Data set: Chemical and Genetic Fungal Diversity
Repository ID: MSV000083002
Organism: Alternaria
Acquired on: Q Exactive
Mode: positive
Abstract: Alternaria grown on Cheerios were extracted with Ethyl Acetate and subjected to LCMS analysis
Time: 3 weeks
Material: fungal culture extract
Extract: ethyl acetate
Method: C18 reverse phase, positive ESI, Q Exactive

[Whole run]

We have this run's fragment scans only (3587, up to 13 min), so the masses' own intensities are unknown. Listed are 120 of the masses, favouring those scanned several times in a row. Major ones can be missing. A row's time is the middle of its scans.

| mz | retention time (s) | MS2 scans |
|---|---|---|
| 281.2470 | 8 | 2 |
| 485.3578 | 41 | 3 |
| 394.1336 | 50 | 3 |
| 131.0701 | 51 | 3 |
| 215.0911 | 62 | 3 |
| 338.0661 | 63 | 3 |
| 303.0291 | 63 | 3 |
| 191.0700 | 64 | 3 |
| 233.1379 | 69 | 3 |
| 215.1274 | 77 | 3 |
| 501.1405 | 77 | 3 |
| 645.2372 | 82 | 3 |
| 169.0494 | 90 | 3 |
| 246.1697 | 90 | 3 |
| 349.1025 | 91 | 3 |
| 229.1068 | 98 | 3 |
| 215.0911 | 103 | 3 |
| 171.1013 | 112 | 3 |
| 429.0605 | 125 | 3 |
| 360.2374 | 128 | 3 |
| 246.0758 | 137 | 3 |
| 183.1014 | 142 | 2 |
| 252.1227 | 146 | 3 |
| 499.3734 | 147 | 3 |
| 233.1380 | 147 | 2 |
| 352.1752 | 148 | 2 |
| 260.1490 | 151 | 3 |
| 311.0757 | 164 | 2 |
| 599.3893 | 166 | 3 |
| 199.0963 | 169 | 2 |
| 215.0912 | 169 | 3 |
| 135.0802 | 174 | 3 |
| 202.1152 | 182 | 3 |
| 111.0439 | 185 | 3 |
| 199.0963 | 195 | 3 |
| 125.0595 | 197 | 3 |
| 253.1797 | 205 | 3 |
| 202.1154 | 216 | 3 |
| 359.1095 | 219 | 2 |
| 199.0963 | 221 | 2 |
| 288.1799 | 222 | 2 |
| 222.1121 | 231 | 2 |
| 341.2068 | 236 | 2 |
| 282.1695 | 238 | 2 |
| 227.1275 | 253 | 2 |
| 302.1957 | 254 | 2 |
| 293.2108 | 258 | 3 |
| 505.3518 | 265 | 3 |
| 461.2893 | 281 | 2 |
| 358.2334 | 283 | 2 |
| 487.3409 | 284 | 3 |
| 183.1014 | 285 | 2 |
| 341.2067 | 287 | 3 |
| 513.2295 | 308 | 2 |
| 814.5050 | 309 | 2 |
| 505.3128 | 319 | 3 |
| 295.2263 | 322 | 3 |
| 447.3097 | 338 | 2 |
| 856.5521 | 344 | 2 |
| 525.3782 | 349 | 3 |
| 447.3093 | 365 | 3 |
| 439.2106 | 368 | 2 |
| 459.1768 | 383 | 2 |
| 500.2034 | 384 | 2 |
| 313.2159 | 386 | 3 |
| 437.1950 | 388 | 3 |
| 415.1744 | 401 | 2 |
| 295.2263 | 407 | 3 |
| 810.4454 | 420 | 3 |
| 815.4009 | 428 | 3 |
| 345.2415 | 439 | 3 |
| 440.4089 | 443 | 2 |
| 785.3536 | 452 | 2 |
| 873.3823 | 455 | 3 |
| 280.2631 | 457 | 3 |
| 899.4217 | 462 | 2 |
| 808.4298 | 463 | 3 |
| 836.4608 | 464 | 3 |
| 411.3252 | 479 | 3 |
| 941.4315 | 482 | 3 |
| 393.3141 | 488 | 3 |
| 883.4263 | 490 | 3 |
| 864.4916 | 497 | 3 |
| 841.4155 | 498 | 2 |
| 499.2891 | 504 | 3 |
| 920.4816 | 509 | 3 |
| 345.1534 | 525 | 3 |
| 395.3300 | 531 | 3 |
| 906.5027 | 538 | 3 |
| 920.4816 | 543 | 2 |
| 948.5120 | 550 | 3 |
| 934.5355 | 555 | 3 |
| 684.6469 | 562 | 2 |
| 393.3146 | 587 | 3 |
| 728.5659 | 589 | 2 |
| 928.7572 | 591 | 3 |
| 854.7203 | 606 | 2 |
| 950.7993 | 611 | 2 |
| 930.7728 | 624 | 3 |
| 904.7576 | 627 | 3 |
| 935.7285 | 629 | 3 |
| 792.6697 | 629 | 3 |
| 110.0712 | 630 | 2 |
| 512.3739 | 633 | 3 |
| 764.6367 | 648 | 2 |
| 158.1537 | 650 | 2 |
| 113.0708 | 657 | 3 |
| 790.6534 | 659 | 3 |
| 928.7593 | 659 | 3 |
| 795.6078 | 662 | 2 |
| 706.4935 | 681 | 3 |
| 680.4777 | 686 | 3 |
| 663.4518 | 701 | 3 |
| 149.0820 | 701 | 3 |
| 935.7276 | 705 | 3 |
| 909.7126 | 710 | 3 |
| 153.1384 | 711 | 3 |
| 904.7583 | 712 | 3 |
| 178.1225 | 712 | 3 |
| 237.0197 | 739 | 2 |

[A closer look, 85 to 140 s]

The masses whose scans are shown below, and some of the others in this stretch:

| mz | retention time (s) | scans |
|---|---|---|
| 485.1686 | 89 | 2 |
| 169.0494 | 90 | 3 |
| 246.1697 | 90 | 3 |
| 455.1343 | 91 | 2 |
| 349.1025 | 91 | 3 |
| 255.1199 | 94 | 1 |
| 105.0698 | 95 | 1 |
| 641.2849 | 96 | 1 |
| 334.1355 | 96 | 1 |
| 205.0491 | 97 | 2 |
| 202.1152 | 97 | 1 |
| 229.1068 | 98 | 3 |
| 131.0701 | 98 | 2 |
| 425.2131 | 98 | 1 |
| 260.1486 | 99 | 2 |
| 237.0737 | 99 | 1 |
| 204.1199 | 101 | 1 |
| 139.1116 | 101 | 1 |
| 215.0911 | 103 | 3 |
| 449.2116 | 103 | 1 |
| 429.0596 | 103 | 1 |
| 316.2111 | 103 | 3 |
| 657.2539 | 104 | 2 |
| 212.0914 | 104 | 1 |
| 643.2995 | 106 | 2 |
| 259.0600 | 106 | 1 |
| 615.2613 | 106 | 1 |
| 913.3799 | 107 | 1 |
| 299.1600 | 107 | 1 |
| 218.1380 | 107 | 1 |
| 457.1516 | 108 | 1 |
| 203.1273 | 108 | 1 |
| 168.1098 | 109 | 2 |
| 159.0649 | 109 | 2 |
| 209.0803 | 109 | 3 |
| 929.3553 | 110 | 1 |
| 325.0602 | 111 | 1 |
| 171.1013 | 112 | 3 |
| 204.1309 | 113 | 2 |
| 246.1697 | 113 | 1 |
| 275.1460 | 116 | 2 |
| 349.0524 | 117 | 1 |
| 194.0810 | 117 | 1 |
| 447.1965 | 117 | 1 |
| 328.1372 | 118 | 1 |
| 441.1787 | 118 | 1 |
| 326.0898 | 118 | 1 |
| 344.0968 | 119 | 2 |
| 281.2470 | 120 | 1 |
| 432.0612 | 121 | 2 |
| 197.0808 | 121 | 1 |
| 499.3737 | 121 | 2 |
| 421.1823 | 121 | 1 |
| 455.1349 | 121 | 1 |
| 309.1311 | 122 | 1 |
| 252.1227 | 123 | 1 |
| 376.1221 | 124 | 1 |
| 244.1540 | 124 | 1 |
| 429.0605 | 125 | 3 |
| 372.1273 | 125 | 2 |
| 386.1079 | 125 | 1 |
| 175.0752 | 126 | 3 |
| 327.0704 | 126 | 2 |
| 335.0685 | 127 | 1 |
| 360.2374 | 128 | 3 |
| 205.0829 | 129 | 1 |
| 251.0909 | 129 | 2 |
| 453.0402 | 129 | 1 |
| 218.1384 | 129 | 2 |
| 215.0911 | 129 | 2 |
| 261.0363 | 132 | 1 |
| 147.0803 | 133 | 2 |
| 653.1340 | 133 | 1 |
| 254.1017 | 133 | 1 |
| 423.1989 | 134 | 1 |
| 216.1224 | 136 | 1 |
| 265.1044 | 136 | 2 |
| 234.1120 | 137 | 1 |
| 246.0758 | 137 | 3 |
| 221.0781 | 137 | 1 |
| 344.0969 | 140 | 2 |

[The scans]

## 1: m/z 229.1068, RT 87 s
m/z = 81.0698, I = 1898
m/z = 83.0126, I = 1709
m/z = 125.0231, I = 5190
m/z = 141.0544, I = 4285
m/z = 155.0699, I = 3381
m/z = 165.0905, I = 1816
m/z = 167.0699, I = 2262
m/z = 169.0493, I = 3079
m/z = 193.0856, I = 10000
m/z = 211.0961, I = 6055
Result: Ion formula C11H17O5+; adduct and structure open. Likely class: Pyrans.
Peaks:
  81.0698 = C6H9+
  83.0126 = C4H3O2+
  125.0231 = C6H5O3+
  141.0544 = C7H9O3+ (loss of C4H8O2)
  155.0699 = C8H11O3+ (loss of C3H6O2)
  165.0905 = C10H13O2+ (loss of CH2O2 + H2O)
  167.0699 = C9H11O3+ (loss of C2H6O2)
  169.0493 = C8H9O4+ (loss of C3H8O)
  193.0856 = C11H13O3+ (loss of 2 H2O)
  211.0961 = C11H15O4+ (loss of H2O)

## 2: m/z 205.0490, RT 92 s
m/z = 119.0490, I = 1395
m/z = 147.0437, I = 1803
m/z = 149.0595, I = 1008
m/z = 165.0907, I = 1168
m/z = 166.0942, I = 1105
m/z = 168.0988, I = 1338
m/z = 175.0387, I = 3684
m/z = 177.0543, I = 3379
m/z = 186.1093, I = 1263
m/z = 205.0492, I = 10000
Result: Ion formula C11H9O4+; adduct and structure open.
Peaks:
  119.0490 = C8H7O+ (loss of C3H2O3)
  147.0437 = C9H7O2+ (loss of C2H2O2)
  149.0595 = C9H9O2+ (loss of C2O2)
  175.0387 = C10H7O3+ (loss of CH2O)
  177.0543 = C10H9O3+ (loss of CO)
  205.0492 = C11H9O4+ precursor

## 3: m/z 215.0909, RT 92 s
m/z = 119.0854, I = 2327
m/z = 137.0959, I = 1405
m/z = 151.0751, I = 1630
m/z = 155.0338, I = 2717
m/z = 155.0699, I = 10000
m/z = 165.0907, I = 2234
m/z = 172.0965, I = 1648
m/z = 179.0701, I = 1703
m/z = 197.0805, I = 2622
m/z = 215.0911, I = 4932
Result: Ion C10H15O5+, likely [M+H]+ of C10H14O5; structure open.
Peaks:
  119.0854 = C9H11+ (loss of CH4O5)
  137.0959 = C9H13O+ (loss of CH2O4)
  151.0751 = C9H11O2+ (loss of CH2O2 + H2O)
  155.0338 = C7H7O4+ (loss of C3H8O)
  155.0699 = C8H11O3+ (loss of C2H4O2)
  179.0701 = C10H11O3+ (loss of 2 H2O)
  197.0805 = C10H13O4+ (loss of H2O)
  215.0911 = C10H15O5+ precursor

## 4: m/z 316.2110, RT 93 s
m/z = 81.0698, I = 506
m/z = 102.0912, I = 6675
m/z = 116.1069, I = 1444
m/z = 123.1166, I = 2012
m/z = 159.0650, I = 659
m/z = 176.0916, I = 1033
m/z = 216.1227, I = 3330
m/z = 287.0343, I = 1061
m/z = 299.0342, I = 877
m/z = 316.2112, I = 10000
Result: Tentatively COC(=O)CCC(=O)OCCN1C(C)(C)CC(O)CC1(C)C or a related isomer (C16H29NO5, [M+H]+).
Peaks:
  81.0698 = C6H9+
  102.0912 = C5H12NO+
  116.1069 = C6H14NO+
  123.1166 = C9H15+
  159.0650 = C7H11O4+
  176.0916 = C7H14NO4+
  216.1227 = C10H18NO4+
  316.2112 = C16H30NO5+ precursor
Structure candidates for C16H29NO5 [M+H]+, most likely first:
  COC(=O)CCC(=O)OCCN1C(C)(C)CC(O)CC1(C)C 0.16
  C=C(CC(=O)OC)OOCCN1C(C)(C)CC(O)CC1(C)C 0.06
  COC(=O)CCC(=O)OCCN1C(C)(C)CCC(O)C1(C)C 0.05
  COC(=O)CCC(=O)OC1CC(C)(C)N(CCO)C(C)(C)C1 (in silico) 0.03
  none of these 0.70

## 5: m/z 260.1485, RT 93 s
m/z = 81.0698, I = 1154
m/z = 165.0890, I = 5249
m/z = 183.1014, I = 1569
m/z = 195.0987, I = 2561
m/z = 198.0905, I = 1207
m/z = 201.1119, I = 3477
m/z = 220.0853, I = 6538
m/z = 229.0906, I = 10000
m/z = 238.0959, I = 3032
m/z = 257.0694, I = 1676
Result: Ion formula probably C12H22NO5+. This ion alone may not settle the call. Some main peaks are unassigned, so the spectrum may be mixed.

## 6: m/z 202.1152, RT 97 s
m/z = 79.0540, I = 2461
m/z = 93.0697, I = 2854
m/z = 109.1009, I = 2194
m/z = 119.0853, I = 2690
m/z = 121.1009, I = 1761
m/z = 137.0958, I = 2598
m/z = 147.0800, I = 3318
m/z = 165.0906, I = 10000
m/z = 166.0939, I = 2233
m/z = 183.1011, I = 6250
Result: Ion C10H17O4+, likely [M+H]+ of C10H16O4; structure open. The selected precursor is its M+1 isotope peak.

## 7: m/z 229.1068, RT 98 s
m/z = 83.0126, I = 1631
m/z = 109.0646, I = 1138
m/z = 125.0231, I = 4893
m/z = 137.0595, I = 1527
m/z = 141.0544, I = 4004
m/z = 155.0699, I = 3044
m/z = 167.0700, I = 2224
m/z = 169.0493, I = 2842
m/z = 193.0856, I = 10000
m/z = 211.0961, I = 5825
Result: Ion formula C11H17O5+; adduct and structure open. Likely class: Pyrans.
Peaks:
  83.0126 = C4H3O2+
  109.0646 = C7H9O+
  125.0231 = C6H5O3+
  137.0595 = C8H9O2+ (loss of C3H8O3)
  141.0544 = C7H9O3+ (loss of C4H8O2)
  155.0699 = C8H11O3+ (loss of C3H6O2)
  167.0700 = C9H11O3+ (loss of C2H6O2)
  169.0493 = C8H9O4+ (loss of C3H8O)
  193.0856 = C11H13O3+ (loss of 2 H2O)
  211.0961 = C11H15O4+ (loss of H2O)

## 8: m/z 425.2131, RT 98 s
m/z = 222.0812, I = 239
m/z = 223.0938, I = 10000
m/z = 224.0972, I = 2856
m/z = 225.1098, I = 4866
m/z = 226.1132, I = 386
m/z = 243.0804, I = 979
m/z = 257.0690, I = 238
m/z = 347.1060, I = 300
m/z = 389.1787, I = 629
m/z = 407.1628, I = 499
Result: Ion formula probably C20H34NaO8+.
Peaks:
  223.0938 = C10H16NaO4+
  225.1098 = C10H18NaO4+

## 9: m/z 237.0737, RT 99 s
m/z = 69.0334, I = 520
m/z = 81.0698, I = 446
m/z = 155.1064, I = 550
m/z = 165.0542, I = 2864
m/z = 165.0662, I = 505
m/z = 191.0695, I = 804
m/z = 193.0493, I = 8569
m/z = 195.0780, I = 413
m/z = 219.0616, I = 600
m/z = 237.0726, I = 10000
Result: Elutes with scan 3, and the two masses fit one molecule, C10H14O5, as [M+H]+ there and [M+Na]+ here. So this ion is probably C10H14NaO5+.

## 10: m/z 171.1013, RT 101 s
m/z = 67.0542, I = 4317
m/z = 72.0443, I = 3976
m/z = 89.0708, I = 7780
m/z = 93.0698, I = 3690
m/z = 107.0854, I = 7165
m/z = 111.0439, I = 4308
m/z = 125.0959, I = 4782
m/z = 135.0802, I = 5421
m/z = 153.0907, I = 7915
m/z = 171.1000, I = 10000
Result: Neutral losses: H2O to 153.0907, 2 H2O to 135.0802, CH2O2 to 125.0959, CH2O2 + H2O to 107.0854. Fragments with one fitting formula: 153.0907 C9H13O2+, 125.0959 C8H13O+, 111.0439 C6H7O2+, 107.0854 C8H11+, 93.0698 C7H9+, 67.0542 C5H7+.

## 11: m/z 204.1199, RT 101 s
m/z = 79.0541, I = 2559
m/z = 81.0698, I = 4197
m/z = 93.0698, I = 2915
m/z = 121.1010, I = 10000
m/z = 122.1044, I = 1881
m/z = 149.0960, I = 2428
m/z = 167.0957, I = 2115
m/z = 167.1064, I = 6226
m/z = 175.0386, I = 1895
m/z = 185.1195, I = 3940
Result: Unknown.

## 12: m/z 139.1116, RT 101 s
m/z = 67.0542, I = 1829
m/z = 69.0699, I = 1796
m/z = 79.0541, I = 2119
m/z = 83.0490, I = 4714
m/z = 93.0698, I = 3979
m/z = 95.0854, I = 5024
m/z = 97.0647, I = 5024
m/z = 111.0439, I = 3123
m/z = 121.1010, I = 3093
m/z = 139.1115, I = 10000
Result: Ion formula C9H15O+; adduct and structure open.
Peaks:
  67.0542 = C5H7+ (loss of C4H8O)
  69.0699 = C5H9+ (loss of C4H6O)
  79.0541 = C6H7+ (loss of C3H8O)
  83.0490 = C5H7O+ (loss of C4H8)
  93.0698 = C7H9+ (loss of C2H6O)
  95.0854 = C7H11+ (loss of C2H4O)
  97.0647 = C6H9O+ (loss of C3H6)
  139.1115 = C9H15O+ precursor

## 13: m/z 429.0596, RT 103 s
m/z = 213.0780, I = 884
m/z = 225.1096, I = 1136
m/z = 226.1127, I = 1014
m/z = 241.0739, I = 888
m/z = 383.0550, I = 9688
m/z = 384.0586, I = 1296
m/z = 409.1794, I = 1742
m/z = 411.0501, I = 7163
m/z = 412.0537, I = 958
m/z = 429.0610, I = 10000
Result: Neutral losses: H2O to 411.0501, CH2O2 to 383.0550.

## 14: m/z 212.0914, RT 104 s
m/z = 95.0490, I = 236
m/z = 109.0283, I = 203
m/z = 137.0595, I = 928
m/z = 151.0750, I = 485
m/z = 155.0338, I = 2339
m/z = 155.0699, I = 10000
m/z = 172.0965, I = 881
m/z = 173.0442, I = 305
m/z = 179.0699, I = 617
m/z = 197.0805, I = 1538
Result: Ion formula C10H14NO4+; adduct and structure open.
Peaks:
  137.0595 = C8H9O2+ (loss of C2H5NO2)
  151.0750 = C9H11O2+ (loss of CH3NO2)
  155.0338 = C7H7O4+ (loss of C3H7N)
  155.0699 = C8H11O3+ (loss of C2H3NO)

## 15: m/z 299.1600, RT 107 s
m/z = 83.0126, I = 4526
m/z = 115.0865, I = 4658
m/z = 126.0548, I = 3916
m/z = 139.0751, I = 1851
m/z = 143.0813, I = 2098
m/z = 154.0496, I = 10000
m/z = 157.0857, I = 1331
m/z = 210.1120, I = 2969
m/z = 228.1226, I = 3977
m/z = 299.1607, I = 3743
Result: Ion formula probably C14H23N2O5+. This scan alone may not settle the call.
Peaks:
  83.0126 = C4H3O2+
  115.0865 = C5H11N2O+
  126.0548 = C6H8NO2+
  139.0751 = C8H11O2+
  143.0813 = C6H11N2O2+
  154.0496 = C7H8NO3+
  157.0857 = C8H13O3+
  210.1120 = C11H16NO3+ (loss of C3H7NO2)
  228.1226 = C11H18NO4+ (loss of C3H5NO)
  299.1607 = C14H23N2O5+ precursor

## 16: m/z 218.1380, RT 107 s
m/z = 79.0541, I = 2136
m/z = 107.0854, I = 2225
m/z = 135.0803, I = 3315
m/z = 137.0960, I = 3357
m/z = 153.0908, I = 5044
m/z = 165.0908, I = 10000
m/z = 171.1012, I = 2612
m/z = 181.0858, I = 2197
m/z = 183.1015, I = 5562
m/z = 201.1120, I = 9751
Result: Ion formula C10H20NO4+; adduct and structure open.
Peaks:
  79.0541 = C6H7+
  107.0854 = C8H11+
  135.0803 = C9H11O+
  137.0960 = C9H13O+
  153.0908 = C9H13O2+
  165.0908 = C10H13O2+ (loss of 2 H2O + NH3)
  171.1012 = C9H15O3+ (loss of CH5NO)
  183.1015 = C10H15O3+ (loss of H2O + NH3)
  201.1120 = C10H17O4+ (loss of NH3)

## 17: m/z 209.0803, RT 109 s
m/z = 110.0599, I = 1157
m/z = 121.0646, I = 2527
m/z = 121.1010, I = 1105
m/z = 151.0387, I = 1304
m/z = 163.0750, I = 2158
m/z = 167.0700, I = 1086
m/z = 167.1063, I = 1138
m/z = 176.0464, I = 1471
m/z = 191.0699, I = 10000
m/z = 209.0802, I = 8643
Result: Ion formula C11H13O4+; adduct and structure open.
Peaks:
  121.0646 = C8H9O+ (loss of C3H4O3)
  151.0387 = C8H7O3+ (loss of C3H6O)
  163.0750 = C10H11O2+ (loss of CH2O2)
  167.0700 = C9H11O3+ (loss of C2H2O)
  176.0464 = C10H8O3+•
  191.0699 = C11H11O3+ (loss of H2O)
  209.0802 = C11H13O4+ precursor

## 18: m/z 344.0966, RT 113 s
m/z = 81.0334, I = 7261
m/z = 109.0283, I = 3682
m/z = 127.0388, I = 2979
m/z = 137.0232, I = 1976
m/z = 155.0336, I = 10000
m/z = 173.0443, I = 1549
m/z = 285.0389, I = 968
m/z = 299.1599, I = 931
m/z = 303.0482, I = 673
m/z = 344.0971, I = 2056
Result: Ion formula C14H18NO9+; adduct and structure open.
Peaks:
  81.0334 = C5H5O+
  109.0283 = C6H5O2+
  127.0388 = C6H7O3+
  137.0232 = C7H5O3+
  155.0336 = C7H7O4+
  173.0443 = C7H9O5+
  344.0971 = C14H18NO9+ precursor

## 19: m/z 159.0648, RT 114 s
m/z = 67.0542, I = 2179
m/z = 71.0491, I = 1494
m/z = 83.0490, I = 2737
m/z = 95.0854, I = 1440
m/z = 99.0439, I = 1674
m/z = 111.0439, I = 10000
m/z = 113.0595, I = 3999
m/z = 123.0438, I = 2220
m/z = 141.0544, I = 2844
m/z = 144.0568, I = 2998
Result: Ion formula C7H11O4+; adduct and structure open.
Peaks:
  67.0542 = C5H7+ (loss of C2H4O4)
  71.0491 = C4H7O+ (loss of C3H4O3)
  83.0490 = C5H7O+ (loss of C2H4O3)
  99.0439 = C5H7O2+ (loss of C2H4O2)
  111.0439 = C6H7O2+ (loss of CH4O2)
  113.0595 = C6H9O2+ (loss of CH2O2)
  123.0438 = C7H7O2+ (loss of 2 H2O)
  141.0544 = C7H9O3+ (loss of H2O)

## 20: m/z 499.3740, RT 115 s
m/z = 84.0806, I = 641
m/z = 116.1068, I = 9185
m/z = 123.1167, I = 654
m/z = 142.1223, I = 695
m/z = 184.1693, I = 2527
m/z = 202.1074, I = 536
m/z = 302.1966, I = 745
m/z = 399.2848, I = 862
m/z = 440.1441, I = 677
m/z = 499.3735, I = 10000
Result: Ion C27H51N2O6+, likely [M+H]+ of C27H50N2O6; structure open.
Peaks:
  84.0806 = C5H10N+
  116.1068 = C6H14NO+
  123.1167 = C9H15+
  142.1223 = C8H16NO+
  184.1693 = C11H22NO+
  202.1074 = C9H16NO4+
  302.1966 = C15H28NO5+
  399.2848 = C21H39N2O5+
  499.3735 = C27H51N2O6+ precursor

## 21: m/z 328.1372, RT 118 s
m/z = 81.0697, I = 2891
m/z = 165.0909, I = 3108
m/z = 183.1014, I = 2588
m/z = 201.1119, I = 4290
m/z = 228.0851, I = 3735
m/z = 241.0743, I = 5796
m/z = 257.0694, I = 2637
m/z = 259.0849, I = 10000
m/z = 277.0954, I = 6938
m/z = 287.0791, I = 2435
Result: Fragments with one fitting formula: 165.0909 C10H13O2+, 81.0697 C6H9+.

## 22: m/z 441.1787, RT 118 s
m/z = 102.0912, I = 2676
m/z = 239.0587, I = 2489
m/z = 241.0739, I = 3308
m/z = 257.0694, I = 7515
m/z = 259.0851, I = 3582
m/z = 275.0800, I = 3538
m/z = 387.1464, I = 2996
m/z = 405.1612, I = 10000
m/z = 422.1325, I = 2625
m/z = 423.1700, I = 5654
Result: Neutral losses: 3 H2O to 387.1464. Fragments with one fitting formula: 102.0912 C5H12NO+.

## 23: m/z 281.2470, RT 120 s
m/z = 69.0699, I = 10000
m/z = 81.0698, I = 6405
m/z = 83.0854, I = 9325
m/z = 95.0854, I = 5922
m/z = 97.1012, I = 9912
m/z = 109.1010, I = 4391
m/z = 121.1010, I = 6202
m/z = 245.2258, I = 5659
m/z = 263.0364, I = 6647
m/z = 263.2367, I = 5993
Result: Ion formula C18H33O2+; adduct and structure open. Likely class: Fatty Acyls.
Peaks:
  69.0699 = C5H9+
  81.0698 = C6H9+
  83.0854 = C6H11+
  95.0854 = C7H11+
  97.1012 = C7H13+
  109.1010 = C8H13+
  245.2258 = C18H29+ (loss of 2 H2O)
  263.2367 = C18H31O+ (loss of H2O)

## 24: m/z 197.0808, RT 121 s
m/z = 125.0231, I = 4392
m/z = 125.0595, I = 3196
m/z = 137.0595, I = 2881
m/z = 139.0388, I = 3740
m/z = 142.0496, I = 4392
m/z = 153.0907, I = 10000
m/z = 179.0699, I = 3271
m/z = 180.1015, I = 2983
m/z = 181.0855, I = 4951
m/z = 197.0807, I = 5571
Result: Ion formula C10H13O4+; adduct and structure open. Possibly formed in the source.
Peaks:
  125.0231 = C6H5O3+ (loss of C4H8O)
  125.0595 = C7H9O2+ (loss of C3H4O2)
  137.0595 = C8H9O2+ (loss of C2H4O2)
  139.0388 = C7H7O3+ (loss of C3H6O)
  153.0907 = C9H13O2+ (loss of CO2)
  179.0699 = C10H11O3+ (loss of H2O)
  197.0807 = C10H13O4+ precursor

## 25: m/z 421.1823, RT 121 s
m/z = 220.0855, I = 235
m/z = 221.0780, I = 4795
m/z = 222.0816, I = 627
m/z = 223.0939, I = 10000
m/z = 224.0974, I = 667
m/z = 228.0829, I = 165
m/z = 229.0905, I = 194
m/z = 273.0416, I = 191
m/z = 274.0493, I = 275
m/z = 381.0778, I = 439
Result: Ion C20H30NaO8+, likely [M+Na]+ of C20H30O8; structure open. Likely class: Macrolides and analogues.
Peaks:
  221.0780 = C10H14NaO4+
  223.0939 = C10H16NaO4+
Structure candidates for C20H30O8 [M+Na]+, most likely first:
  CC(O)CC1CCC(=O)C=CC(=O)OC(CC(C)O)CCC(O)C=CC(=O)O1 (in silico) 0.17
  none of these 0.83

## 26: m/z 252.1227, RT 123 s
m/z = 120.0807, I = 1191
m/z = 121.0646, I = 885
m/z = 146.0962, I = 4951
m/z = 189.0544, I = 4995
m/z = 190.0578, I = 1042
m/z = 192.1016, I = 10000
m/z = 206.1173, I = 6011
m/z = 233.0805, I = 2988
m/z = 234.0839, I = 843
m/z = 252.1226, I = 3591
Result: Ion C13H18NO4+, likely [M+H]+ of C13H17NO4; structure open. Likely class: Carboxylic acids and derivatives.
Peaks:
  120.0807 = C8H10N+
  121.0646 = C8H9O+
  146.0962 = C10H12N+
  189.0544 = C11H9O3+
  192.1016 = C11H14NO2+ (loss of C2H4O2)
  206.1173 = C12H16NO2+ (loss of CH2O2)
  252.1226 = C13H18NO4+ precursor

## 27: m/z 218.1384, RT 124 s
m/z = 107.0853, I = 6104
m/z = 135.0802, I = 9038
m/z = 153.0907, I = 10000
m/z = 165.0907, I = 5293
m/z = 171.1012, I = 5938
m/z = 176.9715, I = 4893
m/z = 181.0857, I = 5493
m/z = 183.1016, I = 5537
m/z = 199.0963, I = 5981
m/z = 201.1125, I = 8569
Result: Ion formula C10H20NO4+; adduct and structure open.
Peaks:
  107.0853 = C8H11+
  135.0802 = C9H11O+
  153.0907 = C9H13O2+
  165.0907 = C10H13O2+ (loss of 2 H2O + NH3)
  171.1012 = C9H15O3+ (loss of CH5NO)
  183.1016 = C10H15O3+ (loss of H2O + NH3)
  201.1125 = C10H17O4+ (loss of NH3)

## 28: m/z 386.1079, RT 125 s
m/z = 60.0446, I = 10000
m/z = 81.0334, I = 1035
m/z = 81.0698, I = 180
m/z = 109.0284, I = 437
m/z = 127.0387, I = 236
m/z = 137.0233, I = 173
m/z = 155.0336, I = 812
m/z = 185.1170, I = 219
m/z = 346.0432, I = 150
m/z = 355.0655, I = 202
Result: Formula only (level 4): ion C16H20NO10+; adduct uncertain.
Peaks:
  81.0334 = C5H5O+
  109.0284 = C6H5O2+
  155.0336 = C7H7O4+

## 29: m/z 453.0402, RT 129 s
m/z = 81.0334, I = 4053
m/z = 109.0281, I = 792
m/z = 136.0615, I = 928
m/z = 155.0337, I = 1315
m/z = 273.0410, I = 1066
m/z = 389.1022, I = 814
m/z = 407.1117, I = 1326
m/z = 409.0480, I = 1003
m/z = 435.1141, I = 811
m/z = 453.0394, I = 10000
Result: Fragments with one fitting formula: 155.0337 C7H7O4+, 136.0615 C5H6N5+, 109.0281 C6H5O2+, 81.0334 C5H5O+. Possible markers: 136.0615 (protonated adenine).

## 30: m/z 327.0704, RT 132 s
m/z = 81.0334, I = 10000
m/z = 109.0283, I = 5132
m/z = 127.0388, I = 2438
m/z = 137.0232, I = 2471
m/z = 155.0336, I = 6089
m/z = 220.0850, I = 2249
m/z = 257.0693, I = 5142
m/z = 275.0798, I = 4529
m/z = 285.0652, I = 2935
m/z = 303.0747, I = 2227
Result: Ion formula C14H15O9+; adduct and structure open. This ion alone may not settle the call.
Peaks:
  81.0334 = C5H5O+
  109.0283 = C6H5O2+
  127.0388 = C6H7O3+
  137.0232 = C7H5O3+
  155.0336 = C7H7O4+

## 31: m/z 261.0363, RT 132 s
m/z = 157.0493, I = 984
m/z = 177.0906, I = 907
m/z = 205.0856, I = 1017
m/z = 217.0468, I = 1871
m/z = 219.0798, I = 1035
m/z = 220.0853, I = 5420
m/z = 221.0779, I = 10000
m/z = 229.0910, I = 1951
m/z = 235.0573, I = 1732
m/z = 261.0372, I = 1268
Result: Ion formula C11H10NaO6+; adduct and structure open. This ion alone may not settle the call. Some main peaks are unassigned, so the spectrum may be mixed.

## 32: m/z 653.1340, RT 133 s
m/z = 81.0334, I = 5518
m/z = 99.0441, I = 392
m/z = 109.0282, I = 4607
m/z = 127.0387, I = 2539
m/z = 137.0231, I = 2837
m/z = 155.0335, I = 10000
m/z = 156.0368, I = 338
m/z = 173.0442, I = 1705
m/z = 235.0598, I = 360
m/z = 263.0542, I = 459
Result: Fragments with one fitting formula: 173.0442 C7H9O5+, 155.0335 C7H7O4+, 127.0387 C6H7O3+, 109.0282 C6H5O2+, 81.0334 C5H5O+.

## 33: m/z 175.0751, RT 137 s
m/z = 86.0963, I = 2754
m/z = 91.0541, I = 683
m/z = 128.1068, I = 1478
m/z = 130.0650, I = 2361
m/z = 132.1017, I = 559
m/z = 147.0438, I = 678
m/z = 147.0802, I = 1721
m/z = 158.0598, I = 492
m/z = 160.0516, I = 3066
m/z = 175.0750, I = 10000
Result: Neutral losses: CO to 147.0802, C2H4 to 147.0438. Fragments with one fitting formula: 130.0650 C9H8N+, 128.1068 C7H14NO+, 91.0541 C7H7+, 86.0963 C5H12N+. Possible markers: 130.0650 (indole methylene), 91.0541 (benzyl or tropylium), 86.0963 (leucine or isoleucine immonium).

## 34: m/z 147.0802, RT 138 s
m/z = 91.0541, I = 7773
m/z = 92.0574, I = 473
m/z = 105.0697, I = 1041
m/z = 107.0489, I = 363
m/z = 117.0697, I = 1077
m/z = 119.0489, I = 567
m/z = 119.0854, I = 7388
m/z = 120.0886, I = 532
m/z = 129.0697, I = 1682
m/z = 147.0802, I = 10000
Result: Ion formula C10H11O+; adduct and structure open.
Peaks:
  91.0541 = C7H7+ (loss of C3H4O)
  105.0697 = C8H9+ (loss of C2H2O)
  107.0489 = C7H7O+ (loss of C3H4)
  117.0697 = C9H9+ (loss of CH2O)
  119.0489 = C8H7O+ (loss of C2H4)
  119.0854 = C9H11+ (loss of CO)
  129.0697 = C10H9+ (loss of H2O)
  147.0802 = C10H11O+ precursor

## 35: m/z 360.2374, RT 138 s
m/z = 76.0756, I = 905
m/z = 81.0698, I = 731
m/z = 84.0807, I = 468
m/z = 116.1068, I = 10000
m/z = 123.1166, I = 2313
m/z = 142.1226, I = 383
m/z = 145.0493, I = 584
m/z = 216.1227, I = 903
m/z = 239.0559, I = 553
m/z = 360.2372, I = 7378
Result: Ion C18H34NO6+, likely [M+H]+ of C18H33NO6; structure open.
Peaks:
  76.0756 = C3H10NO+
  81.0698 = C6H9+
  84.0807 = C5H10N+
  116.1068 = C6H14NO+
  123.1166 = C9H15+
  145.0493 = C6H9O4+
  216.1227 = C10H18NO4+
  360.2372 = C18H34NO6+ precursor

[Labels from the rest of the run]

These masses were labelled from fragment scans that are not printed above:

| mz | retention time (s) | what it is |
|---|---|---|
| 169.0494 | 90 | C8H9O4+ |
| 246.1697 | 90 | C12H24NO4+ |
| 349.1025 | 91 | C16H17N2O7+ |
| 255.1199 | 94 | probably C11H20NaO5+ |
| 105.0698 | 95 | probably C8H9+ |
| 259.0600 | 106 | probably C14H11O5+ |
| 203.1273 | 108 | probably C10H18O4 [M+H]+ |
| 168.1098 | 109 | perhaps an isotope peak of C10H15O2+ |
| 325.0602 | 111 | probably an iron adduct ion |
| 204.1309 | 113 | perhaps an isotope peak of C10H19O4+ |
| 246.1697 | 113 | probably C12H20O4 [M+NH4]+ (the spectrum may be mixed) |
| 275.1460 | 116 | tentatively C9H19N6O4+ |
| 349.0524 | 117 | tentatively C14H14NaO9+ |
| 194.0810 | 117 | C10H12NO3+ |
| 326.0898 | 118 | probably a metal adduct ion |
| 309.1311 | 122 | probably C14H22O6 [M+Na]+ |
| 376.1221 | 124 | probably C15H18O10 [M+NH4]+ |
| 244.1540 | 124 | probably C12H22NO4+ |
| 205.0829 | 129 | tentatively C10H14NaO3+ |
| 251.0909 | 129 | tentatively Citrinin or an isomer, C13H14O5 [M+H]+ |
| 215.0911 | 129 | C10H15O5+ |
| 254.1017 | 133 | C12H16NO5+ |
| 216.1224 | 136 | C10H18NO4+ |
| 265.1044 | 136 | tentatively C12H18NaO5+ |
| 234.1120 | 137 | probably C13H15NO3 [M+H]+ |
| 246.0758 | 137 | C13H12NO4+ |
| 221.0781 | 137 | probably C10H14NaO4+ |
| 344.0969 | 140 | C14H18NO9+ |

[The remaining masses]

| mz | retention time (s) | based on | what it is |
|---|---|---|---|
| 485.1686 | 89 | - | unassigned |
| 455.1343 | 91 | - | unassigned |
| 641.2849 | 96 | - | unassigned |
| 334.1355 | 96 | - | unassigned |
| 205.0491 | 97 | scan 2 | C11H9O4+ |
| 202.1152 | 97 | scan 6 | perhaps an isotope peak of C10H17O4+ |
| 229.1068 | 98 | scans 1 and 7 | C11H17O5+ |
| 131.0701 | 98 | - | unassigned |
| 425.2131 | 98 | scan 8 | tentatively C20H34NaO8+ |
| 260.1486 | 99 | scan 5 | tentatively C12H22NO5+ (the spectrum may be mixed) |
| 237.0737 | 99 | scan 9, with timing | probably [M+Na]+ of the molecule that gives 215.0911 (C10H14O5) |
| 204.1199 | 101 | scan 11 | unassigned |
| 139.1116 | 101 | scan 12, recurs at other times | C9H15O+ (perhaps background, or a peak's tail) |
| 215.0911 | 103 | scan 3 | probably C10H14O5 [M+H]+ |
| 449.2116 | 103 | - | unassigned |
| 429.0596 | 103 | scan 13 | unassigned |
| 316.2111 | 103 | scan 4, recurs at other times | tentatively COC(=O)CCC(=O)OCCN1C(C)(C)CC(O)CC1(C)C or an isomer, C16H29NO5 [M+H]+, usually a lab contaminant (perhaps background, or a peak's tail) |
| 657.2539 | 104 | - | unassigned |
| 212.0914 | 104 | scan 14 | C10H14NO4+ |
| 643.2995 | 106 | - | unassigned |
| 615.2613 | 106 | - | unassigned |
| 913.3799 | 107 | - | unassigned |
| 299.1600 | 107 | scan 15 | tentatively C14H23N2O5+ |
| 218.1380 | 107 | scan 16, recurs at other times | C10H20NO4+ (perhaps background, or a peak's tail) |
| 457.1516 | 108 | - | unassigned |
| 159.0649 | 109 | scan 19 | C7H11O4+ |
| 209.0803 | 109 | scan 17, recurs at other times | C11H13O4+ (perhaps background, or a peak's tail) |
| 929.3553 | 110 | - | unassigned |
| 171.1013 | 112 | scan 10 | unassigned |
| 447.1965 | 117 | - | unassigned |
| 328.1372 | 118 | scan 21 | unassigned |
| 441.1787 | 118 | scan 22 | unassigned |
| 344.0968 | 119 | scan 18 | C14H18NO9+ |
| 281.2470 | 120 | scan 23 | C18H33O2+ |
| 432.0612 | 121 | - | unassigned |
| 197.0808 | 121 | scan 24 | C10H13O4+ |
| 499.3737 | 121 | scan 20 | probably C27H50N2O6 [M+H]+ |
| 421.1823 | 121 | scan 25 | probably C20H30O8 [M+Na]+ |
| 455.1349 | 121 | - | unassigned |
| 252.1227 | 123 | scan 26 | probably C13H17NO4 [M+H]+ |
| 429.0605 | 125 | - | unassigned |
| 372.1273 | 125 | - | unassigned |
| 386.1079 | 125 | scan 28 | C16H20NO10+ |
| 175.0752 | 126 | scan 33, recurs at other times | unassigned (perhaps background, or a peak's tail) |
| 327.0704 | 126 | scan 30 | probably C14H15O9+ |
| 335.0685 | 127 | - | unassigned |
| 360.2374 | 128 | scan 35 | probably C18H33NO6 [M+H]+ |
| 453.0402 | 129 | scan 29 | unassigned |
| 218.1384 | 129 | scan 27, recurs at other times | C10H20NO4+ (perhaps background, or a peak's tail) |
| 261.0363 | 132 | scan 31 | probably C11H10NaO6+ (the spectrum may be mixed) |
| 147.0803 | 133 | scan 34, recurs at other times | C10H11O+ (perhaps background, or a peak's tail) |
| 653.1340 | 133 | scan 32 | unassigned |
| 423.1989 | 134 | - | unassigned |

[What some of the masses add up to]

- At 103 s, 2 masses probably come from one molecule, C10H14O5: 215.0911 [M+H]+ and 237.0737 [M+Na]+.